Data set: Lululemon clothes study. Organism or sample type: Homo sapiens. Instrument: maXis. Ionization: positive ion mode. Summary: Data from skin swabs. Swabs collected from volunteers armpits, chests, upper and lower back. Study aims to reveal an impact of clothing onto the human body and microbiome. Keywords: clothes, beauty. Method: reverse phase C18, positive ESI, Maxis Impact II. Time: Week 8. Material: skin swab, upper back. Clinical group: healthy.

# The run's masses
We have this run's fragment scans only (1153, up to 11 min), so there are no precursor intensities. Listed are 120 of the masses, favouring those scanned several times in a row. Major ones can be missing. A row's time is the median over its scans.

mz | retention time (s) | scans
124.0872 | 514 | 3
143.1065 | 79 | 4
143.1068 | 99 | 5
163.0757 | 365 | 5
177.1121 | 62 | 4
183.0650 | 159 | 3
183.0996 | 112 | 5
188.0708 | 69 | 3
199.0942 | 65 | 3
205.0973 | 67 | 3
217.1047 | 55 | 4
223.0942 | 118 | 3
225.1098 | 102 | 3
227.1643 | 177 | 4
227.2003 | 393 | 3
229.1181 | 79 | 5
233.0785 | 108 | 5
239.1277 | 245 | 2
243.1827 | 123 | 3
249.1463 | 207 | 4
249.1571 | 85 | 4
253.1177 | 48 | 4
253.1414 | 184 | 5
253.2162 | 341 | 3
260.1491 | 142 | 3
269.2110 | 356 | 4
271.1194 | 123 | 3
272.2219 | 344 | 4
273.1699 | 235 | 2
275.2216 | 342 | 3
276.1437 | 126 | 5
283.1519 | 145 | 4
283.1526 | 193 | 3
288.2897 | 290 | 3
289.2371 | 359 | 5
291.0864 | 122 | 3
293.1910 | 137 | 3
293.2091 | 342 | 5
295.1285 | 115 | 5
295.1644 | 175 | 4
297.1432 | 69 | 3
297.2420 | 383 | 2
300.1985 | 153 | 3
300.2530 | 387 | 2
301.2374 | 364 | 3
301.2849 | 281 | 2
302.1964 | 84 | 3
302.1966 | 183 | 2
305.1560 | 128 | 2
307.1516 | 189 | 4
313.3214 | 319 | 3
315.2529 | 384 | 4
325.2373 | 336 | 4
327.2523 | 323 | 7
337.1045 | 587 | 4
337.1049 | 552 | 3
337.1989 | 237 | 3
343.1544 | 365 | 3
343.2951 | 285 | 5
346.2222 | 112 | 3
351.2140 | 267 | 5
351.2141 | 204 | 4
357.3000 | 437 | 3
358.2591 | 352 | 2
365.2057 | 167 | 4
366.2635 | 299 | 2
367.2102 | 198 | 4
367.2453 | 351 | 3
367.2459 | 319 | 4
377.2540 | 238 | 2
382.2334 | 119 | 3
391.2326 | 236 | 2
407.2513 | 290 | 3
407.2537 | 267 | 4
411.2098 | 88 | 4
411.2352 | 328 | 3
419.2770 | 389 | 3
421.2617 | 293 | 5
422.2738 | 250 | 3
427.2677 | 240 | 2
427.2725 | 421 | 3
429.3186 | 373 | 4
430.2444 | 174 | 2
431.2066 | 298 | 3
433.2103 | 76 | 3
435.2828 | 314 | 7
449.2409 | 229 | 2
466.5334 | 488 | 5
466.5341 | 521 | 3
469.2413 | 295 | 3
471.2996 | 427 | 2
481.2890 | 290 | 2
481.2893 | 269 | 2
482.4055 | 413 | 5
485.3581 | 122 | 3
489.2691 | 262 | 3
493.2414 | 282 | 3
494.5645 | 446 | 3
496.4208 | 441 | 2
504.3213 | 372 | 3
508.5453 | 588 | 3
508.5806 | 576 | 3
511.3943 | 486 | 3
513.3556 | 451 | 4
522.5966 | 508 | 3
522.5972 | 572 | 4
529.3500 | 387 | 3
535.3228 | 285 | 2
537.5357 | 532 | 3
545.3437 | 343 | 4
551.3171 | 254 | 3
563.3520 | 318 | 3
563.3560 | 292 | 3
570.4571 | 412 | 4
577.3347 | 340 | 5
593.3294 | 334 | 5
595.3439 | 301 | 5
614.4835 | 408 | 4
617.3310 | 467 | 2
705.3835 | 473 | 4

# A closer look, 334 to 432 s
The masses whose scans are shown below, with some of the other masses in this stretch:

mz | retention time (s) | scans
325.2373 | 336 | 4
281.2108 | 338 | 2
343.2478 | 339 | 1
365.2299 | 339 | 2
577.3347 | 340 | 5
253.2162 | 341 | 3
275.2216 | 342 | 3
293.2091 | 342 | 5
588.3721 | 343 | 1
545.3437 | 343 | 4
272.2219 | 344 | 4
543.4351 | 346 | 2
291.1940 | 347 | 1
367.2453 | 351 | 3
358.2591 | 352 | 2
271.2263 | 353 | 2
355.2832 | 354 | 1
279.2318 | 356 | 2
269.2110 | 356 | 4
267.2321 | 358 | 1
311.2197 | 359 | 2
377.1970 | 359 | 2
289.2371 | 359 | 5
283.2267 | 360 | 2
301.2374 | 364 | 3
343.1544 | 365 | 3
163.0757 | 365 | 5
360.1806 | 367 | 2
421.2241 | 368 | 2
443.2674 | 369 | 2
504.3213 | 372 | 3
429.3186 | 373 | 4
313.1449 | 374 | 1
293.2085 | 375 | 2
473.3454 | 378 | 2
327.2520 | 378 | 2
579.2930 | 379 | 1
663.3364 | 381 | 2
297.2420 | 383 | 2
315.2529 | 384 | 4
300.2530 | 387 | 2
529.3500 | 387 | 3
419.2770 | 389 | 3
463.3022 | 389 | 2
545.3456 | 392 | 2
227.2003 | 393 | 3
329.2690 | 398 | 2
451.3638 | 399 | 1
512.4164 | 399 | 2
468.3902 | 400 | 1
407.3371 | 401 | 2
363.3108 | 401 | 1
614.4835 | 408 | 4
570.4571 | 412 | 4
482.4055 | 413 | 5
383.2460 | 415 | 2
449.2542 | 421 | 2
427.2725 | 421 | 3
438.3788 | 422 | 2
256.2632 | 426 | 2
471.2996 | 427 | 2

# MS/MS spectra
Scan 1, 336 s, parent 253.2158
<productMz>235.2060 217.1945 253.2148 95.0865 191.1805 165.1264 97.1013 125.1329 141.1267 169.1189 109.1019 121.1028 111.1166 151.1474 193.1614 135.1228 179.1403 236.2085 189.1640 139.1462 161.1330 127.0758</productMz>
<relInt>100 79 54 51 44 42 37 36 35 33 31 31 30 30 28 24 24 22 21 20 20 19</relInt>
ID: Fragments: 235.2060 C16H27O+, 217.1945 C16H25+, 191.1805 C14H23+, 95.0865 C7H11+. Composition C16H29O2+; not identified further.

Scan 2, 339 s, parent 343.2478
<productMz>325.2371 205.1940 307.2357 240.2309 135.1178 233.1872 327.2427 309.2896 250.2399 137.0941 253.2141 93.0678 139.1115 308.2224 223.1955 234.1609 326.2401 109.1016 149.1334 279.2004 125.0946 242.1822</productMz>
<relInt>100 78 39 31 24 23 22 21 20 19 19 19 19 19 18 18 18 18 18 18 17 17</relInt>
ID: Precursor loses H2O to 325.2371. Fragments with one fitting formula: 149.1334 C11H17+, 135.1178 C10H15+.

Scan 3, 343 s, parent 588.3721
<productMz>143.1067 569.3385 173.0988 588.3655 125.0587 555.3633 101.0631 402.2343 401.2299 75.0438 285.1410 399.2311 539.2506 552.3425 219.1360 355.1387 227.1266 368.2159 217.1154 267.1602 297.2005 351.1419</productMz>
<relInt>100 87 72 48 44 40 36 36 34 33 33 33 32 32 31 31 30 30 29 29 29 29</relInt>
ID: Fragments with one fitting formula: 75.0438 C3H7O2+.

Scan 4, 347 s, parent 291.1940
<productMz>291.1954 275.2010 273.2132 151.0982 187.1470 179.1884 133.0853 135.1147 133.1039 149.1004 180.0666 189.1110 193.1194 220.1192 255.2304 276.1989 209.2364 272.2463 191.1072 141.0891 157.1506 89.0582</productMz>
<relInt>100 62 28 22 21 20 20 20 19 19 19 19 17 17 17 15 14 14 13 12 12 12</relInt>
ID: Fragments with one fitting formula: 89.0582 C4H9O2+.

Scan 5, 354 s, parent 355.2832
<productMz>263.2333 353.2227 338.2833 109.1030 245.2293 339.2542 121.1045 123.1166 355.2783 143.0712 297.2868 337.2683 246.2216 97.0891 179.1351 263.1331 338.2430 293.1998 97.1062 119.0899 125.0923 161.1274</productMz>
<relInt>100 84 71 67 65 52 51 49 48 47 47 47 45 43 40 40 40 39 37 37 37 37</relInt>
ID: Fragments: 339.2542 C20H35O4+, 245.2293 C18H29+, 143.0712 C7H11O3+, 123.1166 C9H15+, 109.1030 C8H13+. Best ion formula, uncertain: C21H39O4+. Much of the strong signal is not assigned to this ion.

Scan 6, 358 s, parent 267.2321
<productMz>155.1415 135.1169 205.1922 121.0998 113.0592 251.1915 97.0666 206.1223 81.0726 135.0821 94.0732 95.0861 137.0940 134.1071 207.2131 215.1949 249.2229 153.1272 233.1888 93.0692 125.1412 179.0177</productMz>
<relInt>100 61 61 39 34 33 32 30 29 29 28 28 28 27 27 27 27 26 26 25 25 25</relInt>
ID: Best ion formula, uncertain: C17H31O2+.

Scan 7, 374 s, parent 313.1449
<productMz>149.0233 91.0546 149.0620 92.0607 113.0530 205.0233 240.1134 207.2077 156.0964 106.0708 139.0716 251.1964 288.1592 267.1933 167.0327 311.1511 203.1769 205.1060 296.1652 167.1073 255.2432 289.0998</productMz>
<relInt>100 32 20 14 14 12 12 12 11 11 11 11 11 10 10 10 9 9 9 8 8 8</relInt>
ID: Peaks explained: 149.0233 C8H5O3+, 91.0546 C7H7+. Likely formula C19H20O4 ([M+H]+, ion C19H21O4+).
Possible structures for C19H20O4 [M+H]+ (probability):
- Benzyl butyl phthalate, CCCCOC(=O)c1ccccc1C(=O)OCc1ccccc1: 21%
- none of these: 79%

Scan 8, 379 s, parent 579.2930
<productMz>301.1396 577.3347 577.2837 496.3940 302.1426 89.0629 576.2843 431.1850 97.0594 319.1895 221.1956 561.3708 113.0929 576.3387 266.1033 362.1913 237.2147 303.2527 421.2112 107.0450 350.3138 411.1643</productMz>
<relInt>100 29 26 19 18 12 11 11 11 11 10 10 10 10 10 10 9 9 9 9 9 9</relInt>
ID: Best ion formula, uncertain: C32H44NaO8+. This ion alone may not settle the call.

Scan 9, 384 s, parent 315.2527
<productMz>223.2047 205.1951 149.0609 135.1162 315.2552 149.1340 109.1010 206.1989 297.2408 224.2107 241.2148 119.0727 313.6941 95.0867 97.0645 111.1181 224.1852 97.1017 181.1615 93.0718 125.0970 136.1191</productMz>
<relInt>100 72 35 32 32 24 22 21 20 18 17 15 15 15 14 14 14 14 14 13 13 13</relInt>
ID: Assigned product ions: 223.2047 C15H27O+, 205.1951 C15H25+, 149.1340 C11H17+, 135.1162 C10H15+. Likely formula C18H34O4 ([M+H]+, ion C18H35O4+).

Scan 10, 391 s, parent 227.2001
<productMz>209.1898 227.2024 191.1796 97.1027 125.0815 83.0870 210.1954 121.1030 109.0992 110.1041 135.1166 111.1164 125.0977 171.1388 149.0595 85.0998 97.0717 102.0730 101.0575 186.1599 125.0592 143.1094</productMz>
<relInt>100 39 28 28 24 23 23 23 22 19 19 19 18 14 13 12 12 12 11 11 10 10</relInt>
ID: Fragments: 209.1898 C14H25O+, 191.1796 C14H23+, 97.1027 C7H13+, 83.0870 C6H11+. Composition C14H27O2+; not identified further.
Possible structures (probability):
- delta-Tetradecalactone, CCCCCCCCCC1CCCC(=O)O1 as [M+H]+: 18%
- hydroxytetradecanoate, CCCCCCCCCCCC(O)CC(=O)O as [M+H-H2O]+: 12%
- gamma-Tetradecalactone, CCCCCCCCCCC1CCC(=O)O1 as [M+H]+: 5%
- none of these: 65%

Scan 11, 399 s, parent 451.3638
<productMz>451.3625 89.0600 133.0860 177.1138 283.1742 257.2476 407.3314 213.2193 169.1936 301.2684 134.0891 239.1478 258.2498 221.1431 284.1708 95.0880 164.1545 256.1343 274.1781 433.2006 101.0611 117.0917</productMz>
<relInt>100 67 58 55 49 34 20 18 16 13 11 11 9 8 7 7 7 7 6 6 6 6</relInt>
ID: Fragments: 283.1742 C12H27O7+, 257.2476 C16H33O2+, 239.1478 C10H23O6+, 213.2193 C14H29O+, 169.1936 C12H25+, 101.0611 C5H9O2+. Likely formula C24H50O7 ([M+H]+, ion C24H51O7+).
Possible structures for C24H50O7 [M+H]+ (probability):
- Hexaethylene glycol monododecyl ether, CCCCCCCCCCCCOCCOCCOCCOCCOCCOCCO: 46%
- none of these: 54%

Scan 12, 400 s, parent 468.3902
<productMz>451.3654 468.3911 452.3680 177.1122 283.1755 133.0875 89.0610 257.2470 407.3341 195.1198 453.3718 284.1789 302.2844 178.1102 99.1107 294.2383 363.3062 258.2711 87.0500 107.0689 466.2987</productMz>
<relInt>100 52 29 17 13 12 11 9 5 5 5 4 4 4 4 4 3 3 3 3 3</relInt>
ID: Comes out with scan 11, and the two masses fit one molecule, C24H50O7, as [M+H]+ there and [M+NH4]+ here. Peaks explained: 451.3654 C24H51O7+, 407.3341 C22H47O6+, 283.1755 C12H27O7+, 257.2470 C16H33O2+. Tentatively Hexaethylene glycol monododecyl ether, CCCCCCCCCCCCOCCOCCOCCOCCOCCOCCO or a related isomer (C24H50O7, [M+NH4]+).

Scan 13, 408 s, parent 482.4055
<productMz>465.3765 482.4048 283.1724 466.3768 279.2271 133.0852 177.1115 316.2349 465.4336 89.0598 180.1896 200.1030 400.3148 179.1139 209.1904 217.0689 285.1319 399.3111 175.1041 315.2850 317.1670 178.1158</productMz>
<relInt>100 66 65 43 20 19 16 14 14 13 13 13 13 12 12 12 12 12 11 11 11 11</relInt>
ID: Composition C25H56NO7+; not identified further. A better scan would help confirm this.

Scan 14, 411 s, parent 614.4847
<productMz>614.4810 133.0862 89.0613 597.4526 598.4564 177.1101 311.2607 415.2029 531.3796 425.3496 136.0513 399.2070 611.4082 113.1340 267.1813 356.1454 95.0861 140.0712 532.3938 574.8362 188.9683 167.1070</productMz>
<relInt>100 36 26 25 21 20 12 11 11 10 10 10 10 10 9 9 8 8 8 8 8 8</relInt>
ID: Assigned product ions: 597.4526 C31H65O10+, 133.0862 C6H13O3+, 89.0613 C4H9O2+. Best ion formula, uncertain: C31H68NO10+.

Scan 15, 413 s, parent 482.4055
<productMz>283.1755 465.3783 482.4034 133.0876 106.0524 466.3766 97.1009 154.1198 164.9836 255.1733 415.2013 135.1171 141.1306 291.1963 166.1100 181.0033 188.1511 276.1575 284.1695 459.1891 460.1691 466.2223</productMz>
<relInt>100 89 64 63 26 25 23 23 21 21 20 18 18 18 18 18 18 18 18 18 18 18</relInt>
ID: Best ion formula, uncertain: C25H56NO7+. A better scan would help confirm this.

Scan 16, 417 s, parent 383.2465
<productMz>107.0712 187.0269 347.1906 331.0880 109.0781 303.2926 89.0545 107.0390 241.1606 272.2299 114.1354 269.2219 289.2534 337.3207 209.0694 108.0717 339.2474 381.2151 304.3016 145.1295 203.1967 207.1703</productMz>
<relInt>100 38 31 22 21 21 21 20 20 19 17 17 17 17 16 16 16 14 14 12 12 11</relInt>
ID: Best ion formula, uncertain: C18H39O6S+. A better scan would help confirm this. Much of the strong signal is not assigned to this ion.

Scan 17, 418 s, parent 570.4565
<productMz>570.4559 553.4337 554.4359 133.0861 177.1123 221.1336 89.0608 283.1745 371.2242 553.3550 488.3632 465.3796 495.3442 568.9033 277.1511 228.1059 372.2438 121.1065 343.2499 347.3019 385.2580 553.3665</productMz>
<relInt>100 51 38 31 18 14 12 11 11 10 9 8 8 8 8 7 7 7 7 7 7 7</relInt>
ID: Likely formula C29H60O9 ([M+NH4]+, ion C29H64NO9+). A better scan would help confirm this.
Possible structures for C29H60O9 [M+NH4]+ (probability):
- CCCCCCCCCCCCCOCCOCCOCCOCCOCCOCCOCCOCCO: 27%
- CC(C)CCCCCCCCCCOCCOCCOCCOCCOCCOCCOCCOCCO: 6%
- none of these: 67%

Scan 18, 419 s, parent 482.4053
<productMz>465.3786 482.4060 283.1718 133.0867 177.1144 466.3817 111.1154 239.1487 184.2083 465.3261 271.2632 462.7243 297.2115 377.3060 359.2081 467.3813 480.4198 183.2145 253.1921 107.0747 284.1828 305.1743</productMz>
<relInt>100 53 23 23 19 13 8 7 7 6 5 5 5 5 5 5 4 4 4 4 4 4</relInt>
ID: Likely formula C25H52O7 ([M+NH4]+, ion C25H56NO7+). Class: Organooxygen compounds. A better scan would help confirm this.
Possible structures for C25H52O7 [M+NH4]+ (probability):
- CCCCCCCCCCCCCOCCOCCOCCOCCOCCOCCO: 27%
- CC(C)CCCCCCCCCCOCCOCCOCCOCCOCCOCCO: 12%
- none of these: 61%

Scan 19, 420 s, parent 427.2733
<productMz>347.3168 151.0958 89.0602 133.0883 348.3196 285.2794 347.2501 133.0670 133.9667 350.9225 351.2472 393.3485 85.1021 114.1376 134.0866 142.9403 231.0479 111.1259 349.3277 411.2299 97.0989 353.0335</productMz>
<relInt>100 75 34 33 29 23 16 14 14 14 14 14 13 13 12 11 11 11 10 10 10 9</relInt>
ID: Fragment formulas: 347.3168 C20H43O4+, 285.2794 C18H37O2+, 151.0958 C6H15O4+, 133.0670 C6H13OS+, 89.0602 C4H9O2+, 85.1021 C6H13+. Tentatively 2-[2-(2-tetradecoxyethoxy)ethoxy]ethyl hydrogen sulfate, CCCCCCCCCCCCCCOCCOCCOCCOS(=O)(=O)O or a related isomer (C20H42O7S, [M+H]+).

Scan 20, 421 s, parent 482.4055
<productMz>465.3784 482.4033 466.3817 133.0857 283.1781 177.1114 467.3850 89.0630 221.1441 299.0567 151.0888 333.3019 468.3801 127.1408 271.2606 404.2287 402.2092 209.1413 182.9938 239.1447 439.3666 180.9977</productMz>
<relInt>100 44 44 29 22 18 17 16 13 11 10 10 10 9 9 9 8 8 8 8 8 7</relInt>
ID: Likely formula C25H52O7 ([M+NH4]+, ion C25H56NO7+). A better scan would help confirm this.
Possible structures for C25H52O7 [M+NH4]+ (probability):
- CCCCCCCCCCCCCOCCOCCOCCOCCOCCOCCO: 27%
- CC(C)CCCCCCCCCCOCCOCCOCCOCCOCCOCCO: 12%
- none of these: 61%

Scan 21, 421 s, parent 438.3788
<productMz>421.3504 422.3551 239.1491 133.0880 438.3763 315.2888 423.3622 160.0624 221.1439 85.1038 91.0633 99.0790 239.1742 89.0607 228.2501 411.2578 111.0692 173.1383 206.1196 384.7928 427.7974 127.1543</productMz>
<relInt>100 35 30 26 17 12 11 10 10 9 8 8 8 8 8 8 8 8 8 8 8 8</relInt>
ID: Fragments: 421.3504 C23H49O6+, 239.1491 C10H23O6+, 99.0790 C6H11O+. Composition C23H52NO6+; not identified further.

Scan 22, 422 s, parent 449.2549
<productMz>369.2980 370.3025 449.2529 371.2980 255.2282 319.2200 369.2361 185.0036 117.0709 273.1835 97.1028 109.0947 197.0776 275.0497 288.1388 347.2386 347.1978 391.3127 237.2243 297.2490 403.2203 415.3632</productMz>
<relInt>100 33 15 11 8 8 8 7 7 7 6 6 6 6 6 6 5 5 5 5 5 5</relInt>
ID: Comes out with scan 19, and the two masses fit one molecule, C20H42O7S, as [M+H]+ there and [M+Na]+ here. [M+Na]+ of C20H42O7S; probably 2-[2-(2-tetradecoxyethoxy)ethoxy]ethyl hydrogen sulfate, CCCCCCCCCCCCCCOCCOCCOCCOS(=O)(=O)O or a near isomer. A better scan would help confirm this.

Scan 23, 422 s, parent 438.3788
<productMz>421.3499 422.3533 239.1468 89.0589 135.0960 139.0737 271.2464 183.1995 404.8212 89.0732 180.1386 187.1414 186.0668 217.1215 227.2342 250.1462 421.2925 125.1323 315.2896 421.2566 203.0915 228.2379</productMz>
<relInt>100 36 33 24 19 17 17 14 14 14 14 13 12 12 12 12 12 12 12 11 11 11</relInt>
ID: Composition C23H52NO6+; not identified further. A better scan would help confirm this.

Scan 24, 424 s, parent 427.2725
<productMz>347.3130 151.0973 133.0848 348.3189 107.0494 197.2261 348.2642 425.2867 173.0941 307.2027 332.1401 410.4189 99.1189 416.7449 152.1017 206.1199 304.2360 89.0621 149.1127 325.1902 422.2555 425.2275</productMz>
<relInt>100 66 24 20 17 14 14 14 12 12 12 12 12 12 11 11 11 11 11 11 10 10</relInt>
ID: Comes out with scan 22, and the two masses fit one molecule, C20H42O7S, as [M+Na]+ there and [M+H]+ here. Assigned product ions: 347.3130 C20H43O4+, 151.0973 C6H15O4+, 133.0848 C6H13O3+, 107.0494 C7H7O+. [M+H]+ of C20H42O7S; probably 2-[2-(2-tetradecoxyethoxy)ethoxy]ethyl hydrogen sulfate, CCCCCCCCCCCCCCOCCOCCOCCOS(=O)(=O)O or a near isomer.

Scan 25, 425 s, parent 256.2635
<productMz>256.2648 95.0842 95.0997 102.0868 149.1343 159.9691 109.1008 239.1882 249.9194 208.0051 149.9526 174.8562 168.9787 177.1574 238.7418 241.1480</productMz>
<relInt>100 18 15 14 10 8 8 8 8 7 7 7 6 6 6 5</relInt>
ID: Best ion formula, uncertain: C16H34NO+. A better scan would help confirm this.

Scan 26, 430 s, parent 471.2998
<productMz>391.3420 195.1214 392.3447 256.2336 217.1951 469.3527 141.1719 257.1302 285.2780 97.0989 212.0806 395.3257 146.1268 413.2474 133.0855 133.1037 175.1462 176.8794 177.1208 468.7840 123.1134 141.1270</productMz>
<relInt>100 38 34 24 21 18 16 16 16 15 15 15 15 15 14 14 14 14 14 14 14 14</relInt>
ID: Best ion formula, uncertain: C22H47O8S+. A better scan would help confirm this. Much of the strong signal is not assigned to this ion.

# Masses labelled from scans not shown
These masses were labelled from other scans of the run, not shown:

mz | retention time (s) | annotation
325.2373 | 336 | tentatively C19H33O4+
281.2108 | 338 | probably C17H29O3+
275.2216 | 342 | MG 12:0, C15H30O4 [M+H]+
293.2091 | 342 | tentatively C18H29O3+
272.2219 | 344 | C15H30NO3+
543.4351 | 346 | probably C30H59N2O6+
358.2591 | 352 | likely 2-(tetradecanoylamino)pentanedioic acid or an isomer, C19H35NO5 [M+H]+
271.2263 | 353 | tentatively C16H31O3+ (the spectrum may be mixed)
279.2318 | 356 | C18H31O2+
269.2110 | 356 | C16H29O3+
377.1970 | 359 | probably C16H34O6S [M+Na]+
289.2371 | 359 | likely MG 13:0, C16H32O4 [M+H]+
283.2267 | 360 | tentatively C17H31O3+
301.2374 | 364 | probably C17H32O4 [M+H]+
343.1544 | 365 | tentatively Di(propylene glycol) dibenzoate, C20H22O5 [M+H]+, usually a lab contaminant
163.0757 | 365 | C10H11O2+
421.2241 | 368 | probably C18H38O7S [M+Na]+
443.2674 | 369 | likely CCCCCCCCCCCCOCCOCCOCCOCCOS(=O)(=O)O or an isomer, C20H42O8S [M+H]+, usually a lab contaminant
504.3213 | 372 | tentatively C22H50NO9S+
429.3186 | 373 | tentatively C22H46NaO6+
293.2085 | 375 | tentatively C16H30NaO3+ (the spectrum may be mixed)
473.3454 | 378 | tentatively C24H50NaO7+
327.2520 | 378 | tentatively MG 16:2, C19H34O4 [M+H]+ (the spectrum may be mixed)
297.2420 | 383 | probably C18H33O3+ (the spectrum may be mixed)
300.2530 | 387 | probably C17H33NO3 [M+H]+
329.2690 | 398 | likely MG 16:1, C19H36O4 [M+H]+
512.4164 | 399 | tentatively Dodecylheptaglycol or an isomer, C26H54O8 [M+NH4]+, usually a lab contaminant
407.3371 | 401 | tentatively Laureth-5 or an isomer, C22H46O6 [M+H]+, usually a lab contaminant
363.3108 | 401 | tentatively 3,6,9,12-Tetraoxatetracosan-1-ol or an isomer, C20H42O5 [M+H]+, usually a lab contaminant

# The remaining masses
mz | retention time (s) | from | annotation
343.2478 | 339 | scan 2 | unassigned
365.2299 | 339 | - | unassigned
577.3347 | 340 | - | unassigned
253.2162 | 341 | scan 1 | C16H29O2+
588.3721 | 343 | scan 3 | unassigned
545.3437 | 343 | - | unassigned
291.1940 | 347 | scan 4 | unassigned
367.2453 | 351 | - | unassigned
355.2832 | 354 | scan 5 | tentatively C21H39O4+ (the spectrum may be mixed)
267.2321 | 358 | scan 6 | tentatively C17H31O2+
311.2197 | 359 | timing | probably [M+Na]+ of the molecule that gives 289.2371 (likely MG 13:0)
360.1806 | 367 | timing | probably [M+NH4]+ of the molecule that gives 343.1544 (tentatively Di(propylene glycol) dibenzoate), usually a lab contaminant
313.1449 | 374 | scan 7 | probably C19H20O4 [M+H]+
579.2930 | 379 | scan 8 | tentatively C32H44NaO8+
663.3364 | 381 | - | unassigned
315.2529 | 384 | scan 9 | probably C18H34O4 [M+H]+
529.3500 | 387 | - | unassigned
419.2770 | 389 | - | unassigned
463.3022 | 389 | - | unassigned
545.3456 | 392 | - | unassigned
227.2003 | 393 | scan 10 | C14H27O2+
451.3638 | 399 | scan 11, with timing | probably [M+H]+ of the molecule that gives 468.3902 (tentatively Hexaethylene glycol monododecyl ether or an isomer), usually a lab contaminant
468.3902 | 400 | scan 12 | tentatively Hexaethylene glycol monododecyl ether or an isomer, C24H50O7 [M+NH4]+, usually a lab contaminant
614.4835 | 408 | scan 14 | tentatively C31H68NO10+, in a PEG-type series, so probably a contaminant
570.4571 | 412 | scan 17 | probably C29H60O9 [M+NH4]+, in a PEG-type series, so probably a contaminant
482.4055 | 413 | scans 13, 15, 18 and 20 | probably C25H52O7 [M+NH4]+, in a PEG-type series, so probably a contaminant
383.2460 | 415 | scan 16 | tentatively C18H39O6S+ (the spectrum may be mixed)
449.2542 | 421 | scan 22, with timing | probably [M+Na]+ of the molecule that gives 427.2725 (C20H42O7S), usually a lab contaminant
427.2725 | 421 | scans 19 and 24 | likely 2-[2-(2-tetradecoxyethoxy)ethoxy]ethyl hydrogen sulfate or an isomer, C20H42O7S [M+H]+, usually a lab contaminant
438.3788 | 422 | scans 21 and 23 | C23H52NO6+, in a PEG-type series, so probably a contaminant
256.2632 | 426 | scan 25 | tentatively C16H34NO+
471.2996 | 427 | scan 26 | tentatively C22H47O8S+ (the spectrum may be mixed)

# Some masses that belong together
- At 359 s, 2 masses probably come from one molecule, likely MG 13:0 (C16H32O4): 289.2371 [M+H]+ and 311.2197 [M+Na]+.
- At 365 s, 2 masses probably come from one molecule, tentatively Di(propylene glycol) dibenzoate (C20H22O5), usually a lab contaminant: 343.1544 [M+H]+ and 360.1806 [M+NH4]+.
- At 400 s, 2 masses probably come from one molecule, tentatively Hexaethylene glycol monododecyl ether or an isomer (C24H50O7), usually a lab contaminant: 468.3902 [M+NH4]+ and 451.3638 [M+H]+.
- At 421 s, 2 masses probably come from one molecule, likely 2-[2-(2-tetradecoxyethoxy)ethoxy]ethyl hydrogen sulfate or an isomer (C20H42O7S), usually a lab contaminant: 427.2725 [M+H]+ and 449.2542 [M+Na]+.